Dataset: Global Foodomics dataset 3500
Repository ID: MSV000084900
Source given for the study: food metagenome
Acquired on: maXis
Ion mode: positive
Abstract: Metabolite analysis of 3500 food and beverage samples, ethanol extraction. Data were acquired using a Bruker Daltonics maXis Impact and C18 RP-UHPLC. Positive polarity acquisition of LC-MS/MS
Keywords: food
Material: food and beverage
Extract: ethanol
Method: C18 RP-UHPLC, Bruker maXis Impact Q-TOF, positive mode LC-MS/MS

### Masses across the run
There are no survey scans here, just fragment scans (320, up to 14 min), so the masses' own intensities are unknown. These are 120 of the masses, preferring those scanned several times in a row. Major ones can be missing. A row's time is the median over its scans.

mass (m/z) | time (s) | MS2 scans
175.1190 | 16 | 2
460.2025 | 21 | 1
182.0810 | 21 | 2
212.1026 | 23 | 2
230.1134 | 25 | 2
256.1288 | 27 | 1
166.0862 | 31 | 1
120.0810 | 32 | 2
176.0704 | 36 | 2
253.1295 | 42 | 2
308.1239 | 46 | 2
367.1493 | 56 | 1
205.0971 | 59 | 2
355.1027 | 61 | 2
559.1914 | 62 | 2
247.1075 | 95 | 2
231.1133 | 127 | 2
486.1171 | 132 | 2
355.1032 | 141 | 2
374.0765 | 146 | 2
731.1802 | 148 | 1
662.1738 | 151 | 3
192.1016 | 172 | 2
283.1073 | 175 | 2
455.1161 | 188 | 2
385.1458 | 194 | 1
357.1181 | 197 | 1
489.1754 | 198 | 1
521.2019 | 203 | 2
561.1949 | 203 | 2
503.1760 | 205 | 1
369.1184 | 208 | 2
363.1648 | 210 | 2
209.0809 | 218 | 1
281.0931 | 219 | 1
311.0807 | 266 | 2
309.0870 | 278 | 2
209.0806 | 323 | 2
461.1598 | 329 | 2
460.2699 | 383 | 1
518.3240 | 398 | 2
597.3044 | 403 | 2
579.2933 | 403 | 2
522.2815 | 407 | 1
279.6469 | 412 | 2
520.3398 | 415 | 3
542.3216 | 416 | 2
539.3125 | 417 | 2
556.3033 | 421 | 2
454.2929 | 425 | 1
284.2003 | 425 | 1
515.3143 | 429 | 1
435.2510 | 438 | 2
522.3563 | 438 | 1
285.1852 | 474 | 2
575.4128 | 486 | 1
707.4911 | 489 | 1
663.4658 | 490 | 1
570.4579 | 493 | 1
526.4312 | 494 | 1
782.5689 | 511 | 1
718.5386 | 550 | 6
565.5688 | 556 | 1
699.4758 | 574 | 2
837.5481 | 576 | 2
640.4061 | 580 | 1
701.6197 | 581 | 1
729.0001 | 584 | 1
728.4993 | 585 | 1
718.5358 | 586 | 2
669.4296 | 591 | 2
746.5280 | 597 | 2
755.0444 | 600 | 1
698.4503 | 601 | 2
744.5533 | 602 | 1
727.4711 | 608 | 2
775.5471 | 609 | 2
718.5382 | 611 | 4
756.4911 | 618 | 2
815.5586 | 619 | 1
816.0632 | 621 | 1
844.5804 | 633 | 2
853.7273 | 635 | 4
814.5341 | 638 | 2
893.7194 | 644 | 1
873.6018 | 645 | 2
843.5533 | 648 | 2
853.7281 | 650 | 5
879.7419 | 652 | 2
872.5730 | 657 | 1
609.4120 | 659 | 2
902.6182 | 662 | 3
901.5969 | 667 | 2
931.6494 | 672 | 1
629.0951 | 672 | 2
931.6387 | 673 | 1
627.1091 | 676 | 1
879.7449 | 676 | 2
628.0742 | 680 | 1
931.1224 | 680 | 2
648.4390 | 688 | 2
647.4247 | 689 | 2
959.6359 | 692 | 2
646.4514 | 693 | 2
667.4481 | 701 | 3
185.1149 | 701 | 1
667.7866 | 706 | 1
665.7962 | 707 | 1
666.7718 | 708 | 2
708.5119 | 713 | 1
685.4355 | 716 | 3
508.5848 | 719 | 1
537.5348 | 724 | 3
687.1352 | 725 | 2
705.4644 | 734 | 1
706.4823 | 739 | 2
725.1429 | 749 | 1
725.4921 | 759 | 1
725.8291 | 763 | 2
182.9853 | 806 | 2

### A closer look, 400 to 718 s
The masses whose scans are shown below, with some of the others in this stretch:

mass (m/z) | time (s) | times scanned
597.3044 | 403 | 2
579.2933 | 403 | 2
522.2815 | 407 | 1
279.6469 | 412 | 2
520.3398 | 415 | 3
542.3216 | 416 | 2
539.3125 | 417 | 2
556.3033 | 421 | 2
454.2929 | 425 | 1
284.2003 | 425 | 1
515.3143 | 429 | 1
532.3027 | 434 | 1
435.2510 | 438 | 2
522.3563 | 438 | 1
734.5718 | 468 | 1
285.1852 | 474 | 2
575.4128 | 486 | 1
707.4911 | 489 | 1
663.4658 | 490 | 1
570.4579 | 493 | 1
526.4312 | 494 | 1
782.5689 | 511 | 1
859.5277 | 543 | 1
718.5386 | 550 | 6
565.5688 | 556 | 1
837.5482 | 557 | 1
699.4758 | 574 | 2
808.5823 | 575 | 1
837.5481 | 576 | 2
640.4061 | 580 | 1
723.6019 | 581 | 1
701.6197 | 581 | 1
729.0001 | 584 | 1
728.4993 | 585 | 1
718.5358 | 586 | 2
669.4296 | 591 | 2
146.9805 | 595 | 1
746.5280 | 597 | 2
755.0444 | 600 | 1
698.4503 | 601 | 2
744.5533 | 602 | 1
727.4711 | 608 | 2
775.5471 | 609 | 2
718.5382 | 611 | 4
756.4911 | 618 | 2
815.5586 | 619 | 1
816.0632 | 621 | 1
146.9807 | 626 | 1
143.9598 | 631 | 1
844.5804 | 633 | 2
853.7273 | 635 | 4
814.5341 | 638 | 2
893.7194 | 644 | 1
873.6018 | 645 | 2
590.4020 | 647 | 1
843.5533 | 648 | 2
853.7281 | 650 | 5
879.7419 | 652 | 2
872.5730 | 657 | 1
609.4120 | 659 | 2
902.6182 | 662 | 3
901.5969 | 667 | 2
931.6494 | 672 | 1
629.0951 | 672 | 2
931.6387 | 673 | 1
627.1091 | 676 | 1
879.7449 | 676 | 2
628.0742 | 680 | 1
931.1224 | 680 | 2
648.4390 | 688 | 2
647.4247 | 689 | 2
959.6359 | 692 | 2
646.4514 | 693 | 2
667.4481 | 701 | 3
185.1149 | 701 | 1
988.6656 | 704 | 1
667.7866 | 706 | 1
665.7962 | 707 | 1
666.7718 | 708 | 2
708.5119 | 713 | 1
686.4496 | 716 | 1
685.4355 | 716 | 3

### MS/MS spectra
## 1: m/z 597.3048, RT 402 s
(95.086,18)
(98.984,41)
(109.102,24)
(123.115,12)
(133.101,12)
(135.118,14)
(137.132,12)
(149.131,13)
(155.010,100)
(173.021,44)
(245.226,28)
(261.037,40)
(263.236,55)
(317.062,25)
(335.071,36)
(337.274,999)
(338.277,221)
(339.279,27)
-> Tentatively the lipid LPI 18:2 (C27H49O12P, [M+H]+). Confidence 0.67.
Peaks:
  98.984 H4O4P+
  155.010 C3H8O5P+
  173.021 C3H10O6P+
  337.274 C21H37O3+

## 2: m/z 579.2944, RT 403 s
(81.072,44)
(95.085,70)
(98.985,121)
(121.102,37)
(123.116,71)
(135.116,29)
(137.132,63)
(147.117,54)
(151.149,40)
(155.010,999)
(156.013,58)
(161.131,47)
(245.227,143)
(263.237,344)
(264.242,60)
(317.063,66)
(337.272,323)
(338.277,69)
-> Elutes with scan 1, and together they fit one molecule, C27H49O12P, as [M+H]+ there and [M+H-H2O]+ here. The ion is then C27H48O11P+.
Peaks:
  95.085 C7H11+
  123.116 C9H15+
  147.117 C11H15+
  155.010 C3H8O5P+
  245.227 C18H29+
  263.237 C18H31O+
  317.063 C9H18O10P+

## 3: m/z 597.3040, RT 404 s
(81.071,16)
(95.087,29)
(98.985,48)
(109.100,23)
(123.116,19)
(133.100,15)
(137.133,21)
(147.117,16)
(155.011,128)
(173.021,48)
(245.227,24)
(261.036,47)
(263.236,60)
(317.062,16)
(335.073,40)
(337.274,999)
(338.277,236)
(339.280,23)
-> Tentatively the lipid LPI 18:2 (C27H49O12P, [M+H]+). Confidence 0.67.
Peaks:
  155.011 C3H8O5P+
  173.021 C3H10O6P+
  335.073 C9H20O11P+
  337.274 C21H37O3+

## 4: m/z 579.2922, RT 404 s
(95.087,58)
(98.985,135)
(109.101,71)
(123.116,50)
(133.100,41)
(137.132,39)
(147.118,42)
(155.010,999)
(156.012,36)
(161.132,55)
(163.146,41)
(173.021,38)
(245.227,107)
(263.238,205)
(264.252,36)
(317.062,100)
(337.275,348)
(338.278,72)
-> Elutes with scan 1, and together they fit one molecule, C27H49O12P, as [M+H]+ there and [M+H-H2O]+ here. That would make the ion C27H48O11P+.
Peaks:
  98.985 H4O4P+
  109.101 C8H13+
  155.010 C3H8O5P+
  161.132 C12H17+
  245.227 C18H29+
  263.238 C18H31O+
  317.062 C9H18O10P+
  337.275 C21H37O3+

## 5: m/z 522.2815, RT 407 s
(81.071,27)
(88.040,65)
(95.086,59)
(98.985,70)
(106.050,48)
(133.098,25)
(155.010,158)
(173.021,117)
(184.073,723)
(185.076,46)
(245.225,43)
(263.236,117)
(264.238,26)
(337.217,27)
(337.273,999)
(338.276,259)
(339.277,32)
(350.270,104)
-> Tentatively the lipid LPS 18:2 (C24H44NO9P, [M+H]+). Confidence 0.65.
Peaks:
  88.040 C3H6NO2+
  95.086 C7H11+
  98.985 H4O4P+
  106.050 C3H8NO3+
  155.010 C3H8O5P+
  173.021 C3H10O6P+
  184.073 C5H15NO4P+
  337.273 C21H37O3+
  350.270 C21H36NO3+

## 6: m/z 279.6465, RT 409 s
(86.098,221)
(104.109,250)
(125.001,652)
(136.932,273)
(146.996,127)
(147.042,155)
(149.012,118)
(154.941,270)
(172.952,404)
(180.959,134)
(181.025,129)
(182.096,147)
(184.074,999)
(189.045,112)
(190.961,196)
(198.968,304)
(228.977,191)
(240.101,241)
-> Likely inorganic or metal-containing ion. A better scan would help confirm this. Confidence 0.78.

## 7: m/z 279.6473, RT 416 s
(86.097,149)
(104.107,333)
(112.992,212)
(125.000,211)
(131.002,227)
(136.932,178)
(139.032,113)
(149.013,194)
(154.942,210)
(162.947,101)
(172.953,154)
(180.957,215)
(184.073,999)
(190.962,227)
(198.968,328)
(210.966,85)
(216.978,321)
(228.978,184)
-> Likely inorganic or metal-containing ion. A better scan would help confirm this. Confidence 0.63.

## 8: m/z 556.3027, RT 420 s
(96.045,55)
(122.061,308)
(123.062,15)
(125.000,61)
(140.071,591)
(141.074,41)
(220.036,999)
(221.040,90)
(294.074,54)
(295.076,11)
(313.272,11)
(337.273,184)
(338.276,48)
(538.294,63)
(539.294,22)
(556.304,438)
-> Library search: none. Formula: undetermined. By mass alone: 140.071 C7H10NO2+, 122.061 C7H8NO+.

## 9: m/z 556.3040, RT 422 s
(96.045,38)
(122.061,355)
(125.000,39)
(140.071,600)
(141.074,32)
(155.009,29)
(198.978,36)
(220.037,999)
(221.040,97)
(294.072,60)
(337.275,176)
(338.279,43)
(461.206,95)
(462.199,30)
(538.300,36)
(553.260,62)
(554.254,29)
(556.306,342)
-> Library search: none. Formula: undetermined. By mass alone: 140.071 C7H10NO2+, 122.061 C7H8NO+.

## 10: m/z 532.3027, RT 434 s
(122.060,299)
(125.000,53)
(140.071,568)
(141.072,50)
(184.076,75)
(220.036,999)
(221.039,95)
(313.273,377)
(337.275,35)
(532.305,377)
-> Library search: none. Formula: undetermined. By mass alone: 140.071 C7H10NO2+, 122.060 C7H8NO+.

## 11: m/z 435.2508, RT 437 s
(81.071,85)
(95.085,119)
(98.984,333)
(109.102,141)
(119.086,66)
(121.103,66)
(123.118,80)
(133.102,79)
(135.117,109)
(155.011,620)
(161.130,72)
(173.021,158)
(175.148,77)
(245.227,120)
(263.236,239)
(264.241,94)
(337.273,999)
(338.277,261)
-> Tentatively the lipid LPA 18:2 (C21H39O7P, [M+H]+). Confidence 0.58.
Peaks:
  81.071 C6H9+
  98.984 H4O4P+
  109.102 C8H13+
  119.086 C9H11+
  133.102 C10H13+
  135.117 C10H15+
  155.011 C3H8O5P+
  173.021 C3H10O6P+
  175.148 C13H19+
  245.227 C18H29+
  263.236 C18H31O+
  337.273 C21H37O3+ loss of H3PO4

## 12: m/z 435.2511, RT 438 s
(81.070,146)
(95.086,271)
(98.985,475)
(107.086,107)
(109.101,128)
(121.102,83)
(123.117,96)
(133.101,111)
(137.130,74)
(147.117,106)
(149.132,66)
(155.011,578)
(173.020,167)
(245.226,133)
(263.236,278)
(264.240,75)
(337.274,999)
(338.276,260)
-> Tentatively the lipid LPA 18:2 (C21H39O7P, [M+H]+). Confidence 0.58.
Peaks:
  81.070 C6H9+
  95.086 C7H11+
  98.985 H4O4P+
  107.086 C8H11+
  109.101 C8H13+
  121.102 C9H13+
  123.117 C9H15+
  133.101 C10H13+
  147.117 C11H15+
  149.132 C11H17+
  155.011 C3H8O5P+
  245.226 C18H29+
  263.236 C18H31O+
  337.274 C21H37O3+ loss of H3PO4

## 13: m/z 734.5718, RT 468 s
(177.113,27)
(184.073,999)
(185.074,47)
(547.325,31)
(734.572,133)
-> Ion formula probably C40H81NO8P+. Confidence 0.54. Likely class: Glycerophospholipids.
Peaks:
  184.073 C5H15NO4P+
  734.572 C40H81NO8P+ (precursor)

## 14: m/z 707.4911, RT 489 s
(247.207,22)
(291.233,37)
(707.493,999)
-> Likely formula C35H72O12 ([M+Na]+, ion C35H72NaO12+). This ion alone may not settle the call. Confidence 0.84.
Peaks:
  247.207 C17H27O+
  291.233 C19H31O2+
  707.493 C35H72NaO12+ (precursor)

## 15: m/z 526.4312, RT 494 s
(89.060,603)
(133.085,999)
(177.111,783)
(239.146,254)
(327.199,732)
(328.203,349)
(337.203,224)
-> Ion formula C27H60NO8+; adduct and structure open. A better scan would help confirm this.

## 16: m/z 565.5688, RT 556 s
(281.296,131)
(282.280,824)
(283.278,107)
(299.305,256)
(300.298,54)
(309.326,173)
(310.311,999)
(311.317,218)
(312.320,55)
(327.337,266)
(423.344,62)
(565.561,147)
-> [M+H]+ of C36H72N2O2; a weak lead is N-[2-(hexadecanoylamino)ethyl]octadecanamide, CCCCCCCCCCCCCCCCCC(=O)NCCNC(=O)CCCCCCCCCCCCCCC or something close to it. Confidence 0.52. Likely class: Fatty Acyls.
Peaks:
  281.296 C18H37N2+
  282.280 C18H36NO+
  299.305 C18H39N2O+
  309.326 C20H41N2+
  310.311 C20H40NO+
  327.337 C20H43N2O+
  565.561 C36H73N2O2+ (precursor)
Ranked candidates for C36H72N2O2 [M+H]+:
  N-[2-(hexadecanoylamino)ethyl]octadecanamide, CCCCCCCCCCCCCCCCCC(=O)NCCNC(=O)CCCCCCCCCCCCCCC, p=0.43
  none of these, p=0.57

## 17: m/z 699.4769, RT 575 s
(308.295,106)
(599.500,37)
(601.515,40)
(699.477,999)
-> Ion formula probably C39H70O8P+. The selected precursor is its M+2 isotope peak.

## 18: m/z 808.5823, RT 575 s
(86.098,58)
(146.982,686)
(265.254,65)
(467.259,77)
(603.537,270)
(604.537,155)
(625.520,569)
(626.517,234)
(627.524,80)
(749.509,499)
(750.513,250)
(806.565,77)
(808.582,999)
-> Likely formula C44H84NO8P ([M+Na]+, ion C44H84NNaO8P+). Confidence 0.71. Likely class: Glycerophospholipids.
Peaks:
  146.982 C2H5NaO4P+
  265.254 C18H33O+
  625.520 C41H69O4+
  749.509 C41H75NaO8P+ loss of C3H9N
  808.582 C44H84NNaO8P+ (precursor)

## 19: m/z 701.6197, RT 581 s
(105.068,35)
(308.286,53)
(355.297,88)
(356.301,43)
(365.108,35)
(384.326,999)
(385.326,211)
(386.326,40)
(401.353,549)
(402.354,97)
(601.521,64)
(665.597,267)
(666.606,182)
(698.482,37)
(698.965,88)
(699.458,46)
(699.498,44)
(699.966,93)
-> Ion formula probably C44H81N2O4+. Confidence 0.67. Likely class: Fatty Acyls.
Peaks:
  355.297 C20H39N2O3+
  384.326 C26H42NO+
  401.353 C26H45N2O+
  601.521 C39H69O4+
  665.597 C44H77N2O2+ loss of 2 H2O
  666.606 C44H78N2O2+•
Ranked candidates for C44H80N2O4 [M+H]+:
  CCCCCCC(O)CCCCCCCCCCC(=O)NCc1cccc(CNC(=O)CCCCCCCCCCC(O)CCCCCC)c1, p=0.28
  CCCCCCC(O)CCCCCCCCCCC(=O)NCc1ccc(CNC(=O)CCCCCCCCCCC(O)CCCCCC)cc1, p=0.17
  CCCCCCCC(O)CCCCCCCCCC(=O)NCc1cccc(CNC(=O)CCCCCCCCCC(O)CCCCCCC)c1, p=0.03
  none of these, p=0.52

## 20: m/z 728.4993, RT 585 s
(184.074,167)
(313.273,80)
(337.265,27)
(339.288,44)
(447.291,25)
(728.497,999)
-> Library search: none. Ranked ion formulas (unconfirmed): C45H66N3O5+ 0.12.

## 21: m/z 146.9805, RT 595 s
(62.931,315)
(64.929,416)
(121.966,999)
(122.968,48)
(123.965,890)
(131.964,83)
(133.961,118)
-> Likely inorganic or metal-containing ion. Confidence 0.80.

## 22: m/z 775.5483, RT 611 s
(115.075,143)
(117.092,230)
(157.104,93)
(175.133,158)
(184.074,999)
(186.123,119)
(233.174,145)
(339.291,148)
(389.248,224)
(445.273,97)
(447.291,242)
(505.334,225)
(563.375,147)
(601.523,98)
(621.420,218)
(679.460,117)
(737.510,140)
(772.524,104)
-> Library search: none. Formula: undetermined. By mass alone: 117.092 C6H13O2+, 115.075 C6H11O2+.

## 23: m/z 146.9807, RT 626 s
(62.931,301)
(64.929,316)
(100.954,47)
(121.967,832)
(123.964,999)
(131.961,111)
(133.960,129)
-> Likely inorganic or metal-containing ion. Confidence 0.80.

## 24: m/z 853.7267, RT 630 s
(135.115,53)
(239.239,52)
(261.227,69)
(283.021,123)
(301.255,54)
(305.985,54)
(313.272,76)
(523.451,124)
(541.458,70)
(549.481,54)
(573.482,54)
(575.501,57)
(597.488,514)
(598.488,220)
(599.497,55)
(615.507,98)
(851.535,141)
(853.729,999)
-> Ion formula probably C55H97O6+. A better scan would help confirm this.

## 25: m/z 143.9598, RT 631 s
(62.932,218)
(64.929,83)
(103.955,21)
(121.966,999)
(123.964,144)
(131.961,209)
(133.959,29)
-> Likely inorganic or metal-containing ion. Confidence 0.80.

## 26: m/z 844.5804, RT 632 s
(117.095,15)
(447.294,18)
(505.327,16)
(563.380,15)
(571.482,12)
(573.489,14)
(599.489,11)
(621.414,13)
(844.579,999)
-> Ion formula probably C47H84NNaO8P+. This ion alone may not settle the call.

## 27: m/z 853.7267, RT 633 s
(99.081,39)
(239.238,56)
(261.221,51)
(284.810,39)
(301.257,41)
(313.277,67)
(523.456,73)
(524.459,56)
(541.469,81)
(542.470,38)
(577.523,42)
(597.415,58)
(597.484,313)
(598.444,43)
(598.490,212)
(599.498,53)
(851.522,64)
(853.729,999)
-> Ion formula probably C55H97O6+.

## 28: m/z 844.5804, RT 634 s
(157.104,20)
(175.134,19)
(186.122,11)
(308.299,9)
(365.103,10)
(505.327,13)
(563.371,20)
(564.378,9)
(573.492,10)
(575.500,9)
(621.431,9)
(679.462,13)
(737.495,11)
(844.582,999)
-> Ion formula probably C47H84NNaO8P+. This ion alone may not settle the call.

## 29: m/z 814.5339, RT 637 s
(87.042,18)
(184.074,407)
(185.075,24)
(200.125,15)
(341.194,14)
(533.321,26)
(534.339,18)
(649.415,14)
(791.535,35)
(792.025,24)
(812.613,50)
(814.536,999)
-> Ion formula probably C45H78NNaO8P+. This ion alone may not settle the call. Confidence 0.58.
Peaks:
  533.321 C25H51NaO8P+
  814.536 C45H78NNaO8P+ (precursor)

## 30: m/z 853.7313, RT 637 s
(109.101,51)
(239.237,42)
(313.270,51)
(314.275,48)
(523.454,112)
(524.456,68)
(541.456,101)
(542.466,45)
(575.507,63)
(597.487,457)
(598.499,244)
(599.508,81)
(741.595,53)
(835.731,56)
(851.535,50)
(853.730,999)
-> Ion formula probably C55H97O6+. A better scan would help confirm this.

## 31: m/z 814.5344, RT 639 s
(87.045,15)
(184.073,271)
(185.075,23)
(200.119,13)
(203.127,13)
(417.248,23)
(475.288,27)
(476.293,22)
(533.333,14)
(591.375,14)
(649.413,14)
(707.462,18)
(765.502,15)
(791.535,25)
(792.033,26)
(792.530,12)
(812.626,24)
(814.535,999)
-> Ion formula probably C47H77NO8P+. A better scan would help confirm this. Confidence 0.67.
Peaks:
  87.045 C4H7O2+
  184.073 C5H15NO4P+
  476.293 C27H43NO4P+
  814.535 C47H77NO8P+ (precursor)

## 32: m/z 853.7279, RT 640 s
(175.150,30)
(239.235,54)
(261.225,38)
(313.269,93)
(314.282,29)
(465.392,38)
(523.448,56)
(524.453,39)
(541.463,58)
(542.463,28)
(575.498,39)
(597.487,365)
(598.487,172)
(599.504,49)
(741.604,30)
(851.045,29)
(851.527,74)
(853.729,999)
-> Ion formula probably C55H97O6+. A better scan would help confirm this.

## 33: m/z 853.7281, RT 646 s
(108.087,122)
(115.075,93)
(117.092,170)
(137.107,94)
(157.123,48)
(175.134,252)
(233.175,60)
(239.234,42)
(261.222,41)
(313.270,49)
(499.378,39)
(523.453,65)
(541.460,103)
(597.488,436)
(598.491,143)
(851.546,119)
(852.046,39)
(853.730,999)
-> Ion formula probably C55H97O6+.

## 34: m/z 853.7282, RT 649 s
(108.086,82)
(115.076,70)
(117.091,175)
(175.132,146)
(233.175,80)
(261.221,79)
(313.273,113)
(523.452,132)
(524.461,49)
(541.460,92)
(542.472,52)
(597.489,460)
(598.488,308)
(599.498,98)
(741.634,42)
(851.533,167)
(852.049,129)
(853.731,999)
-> Ion formula probably C55H97O6+.
Peaks:
  115.076 C6H11O2+
  117.091 C6H13O2+
  175.132 C9H19O3+
  233.175 C12H25O4+
  261.221 C18H29O+
  313.273 C19H37O3+
  523.452 C36H59O2+
  524.461 C36H60O2+•
  541.460 C36H61O3+
  542.472 C36H62O3+•
  597.489 C39H65O4+
  853.731 C55H97O6+ (precursor)

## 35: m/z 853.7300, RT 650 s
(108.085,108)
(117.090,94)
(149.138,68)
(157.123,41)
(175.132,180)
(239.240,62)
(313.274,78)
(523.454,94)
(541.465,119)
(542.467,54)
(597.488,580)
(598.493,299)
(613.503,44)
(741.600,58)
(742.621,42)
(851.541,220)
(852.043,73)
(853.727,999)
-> Ion formula probably C55H97O6+.

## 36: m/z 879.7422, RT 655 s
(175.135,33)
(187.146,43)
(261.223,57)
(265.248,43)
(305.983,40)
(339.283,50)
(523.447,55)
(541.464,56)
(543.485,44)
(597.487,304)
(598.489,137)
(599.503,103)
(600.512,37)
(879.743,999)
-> Ion formula probably C57H99O6+. A better scan would help confirm this.

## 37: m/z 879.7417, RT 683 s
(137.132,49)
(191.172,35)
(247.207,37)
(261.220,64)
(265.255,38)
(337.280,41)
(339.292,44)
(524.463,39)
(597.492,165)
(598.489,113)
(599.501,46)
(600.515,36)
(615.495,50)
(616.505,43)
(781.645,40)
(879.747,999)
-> Ion formula probably C57H99O6+.

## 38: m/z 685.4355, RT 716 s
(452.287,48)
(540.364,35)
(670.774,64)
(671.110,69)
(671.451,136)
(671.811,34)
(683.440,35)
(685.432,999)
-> Ion formula C42H63NaO4P+; adduct and structure open. This ion alone may not settle the call.

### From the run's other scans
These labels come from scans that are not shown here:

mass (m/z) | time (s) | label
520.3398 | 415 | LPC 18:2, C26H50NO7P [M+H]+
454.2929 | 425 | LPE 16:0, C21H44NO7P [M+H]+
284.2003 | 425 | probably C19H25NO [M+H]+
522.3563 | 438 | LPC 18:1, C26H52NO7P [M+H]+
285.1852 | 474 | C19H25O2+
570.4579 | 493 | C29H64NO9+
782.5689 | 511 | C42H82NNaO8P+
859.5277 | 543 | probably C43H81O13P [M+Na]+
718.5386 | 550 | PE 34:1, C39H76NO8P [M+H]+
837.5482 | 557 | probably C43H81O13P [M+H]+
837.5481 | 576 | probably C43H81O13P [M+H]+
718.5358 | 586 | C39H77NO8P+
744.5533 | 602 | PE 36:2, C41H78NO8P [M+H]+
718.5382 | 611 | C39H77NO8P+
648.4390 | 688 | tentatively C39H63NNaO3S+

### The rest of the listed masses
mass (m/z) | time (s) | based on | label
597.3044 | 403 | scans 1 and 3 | tentatively LPI 18:2, C27H49O12P [M+H]+
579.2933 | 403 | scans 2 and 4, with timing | probably [M+H-H2O]+ of the molecule that gives 597.3044 (tentatively LPI 18:2)
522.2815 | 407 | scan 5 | tentatively LPS 18:2, C24H44NO9P [M+H]+
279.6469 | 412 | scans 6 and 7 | probably an inorganic or metal-containing ion
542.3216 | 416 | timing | probably [M+Na]+ of the molecule that gives 520.3398 (LPC 18:2)
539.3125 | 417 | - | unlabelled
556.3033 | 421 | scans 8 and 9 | unlabelled
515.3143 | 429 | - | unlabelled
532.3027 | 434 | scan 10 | unlabelled
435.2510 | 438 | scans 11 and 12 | tentatively LPA 18:2, C21H39O7P [M+H]+
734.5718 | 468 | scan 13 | tentatively C40H81NO8P+
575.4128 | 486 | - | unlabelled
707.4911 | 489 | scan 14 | probably C35H72O12 [M+Na]+
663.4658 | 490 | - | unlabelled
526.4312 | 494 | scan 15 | probably C27H60NO8+
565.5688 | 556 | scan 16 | tentatively N-[2-(hexadecanoylamino)ethyl]octadecanamide or an isomer, C36H72N2O2 [M+H]+, usually a lab contaminant
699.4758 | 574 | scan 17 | perhaps an isotope peak of C39H70O8P+
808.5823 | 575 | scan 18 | probably C44H84NO8P [M+Na]+
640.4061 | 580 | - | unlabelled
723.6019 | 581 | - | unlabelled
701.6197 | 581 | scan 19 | tentatively C44H81N2O4+
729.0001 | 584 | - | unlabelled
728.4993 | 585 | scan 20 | unlabelled
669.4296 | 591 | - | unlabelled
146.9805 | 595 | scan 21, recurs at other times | probably an inorganic or metal-containing ion (perhaps background, or a peak's tail)
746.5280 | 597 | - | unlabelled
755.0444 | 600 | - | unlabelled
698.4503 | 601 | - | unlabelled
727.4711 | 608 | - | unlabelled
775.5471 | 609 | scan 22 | unlabelled
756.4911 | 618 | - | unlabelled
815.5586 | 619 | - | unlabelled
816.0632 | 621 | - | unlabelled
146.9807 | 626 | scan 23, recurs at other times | probably an inorganic or metal-containing ion (perhaps background, or a peak's tail)
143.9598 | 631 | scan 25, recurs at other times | probably an inorganic or metal-containing ion (perhaps background, or a peak's tail)
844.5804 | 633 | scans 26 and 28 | tentatively C47H84NNaO8P+
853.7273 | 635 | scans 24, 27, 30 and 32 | tentatively C55H97O6+
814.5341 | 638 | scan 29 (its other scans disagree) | tentatively C45H78NNaO8P+
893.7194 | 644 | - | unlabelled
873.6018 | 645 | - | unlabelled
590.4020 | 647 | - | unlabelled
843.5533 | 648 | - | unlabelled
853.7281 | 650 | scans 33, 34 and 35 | tentatively C55H97O6+
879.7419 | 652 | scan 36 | tentatively C57H99O6+
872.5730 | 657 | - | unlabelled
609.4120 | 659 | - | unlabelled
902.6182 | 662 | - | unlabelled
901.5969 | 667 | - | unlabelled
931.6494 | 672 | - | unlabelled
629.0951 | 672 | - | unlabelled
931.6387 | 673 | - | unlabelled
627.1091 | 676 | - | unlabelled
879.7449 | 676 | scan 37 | tentatively C57H99O6+
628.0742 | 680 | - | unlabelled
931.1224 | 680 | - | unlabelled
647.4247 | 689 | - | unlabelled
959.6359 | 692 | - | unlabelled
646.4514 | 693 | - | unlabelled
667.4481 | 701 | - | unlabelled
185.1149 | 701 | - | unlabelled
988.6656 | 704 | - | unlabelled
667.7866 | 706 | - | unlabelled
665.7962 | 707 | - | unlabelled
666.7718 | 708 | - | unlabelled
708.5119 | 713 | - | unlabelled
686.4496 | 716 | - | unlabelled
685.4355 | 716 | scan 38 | probably C42H63NaO4P+

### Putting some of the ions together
- At 403 s, 2 masses probably come from one molecule, tentatively LPI 18:2 (C27H49O12P): 597.3044 [M+H]+ and 579.2933 [M+H-H2O]+.
- At 415 s, 2 masses probably come from one molecule, LPC 18:2 (C26H50NO7P): 520.3398 [M+H]+ and 542.3216 [M+Na]+.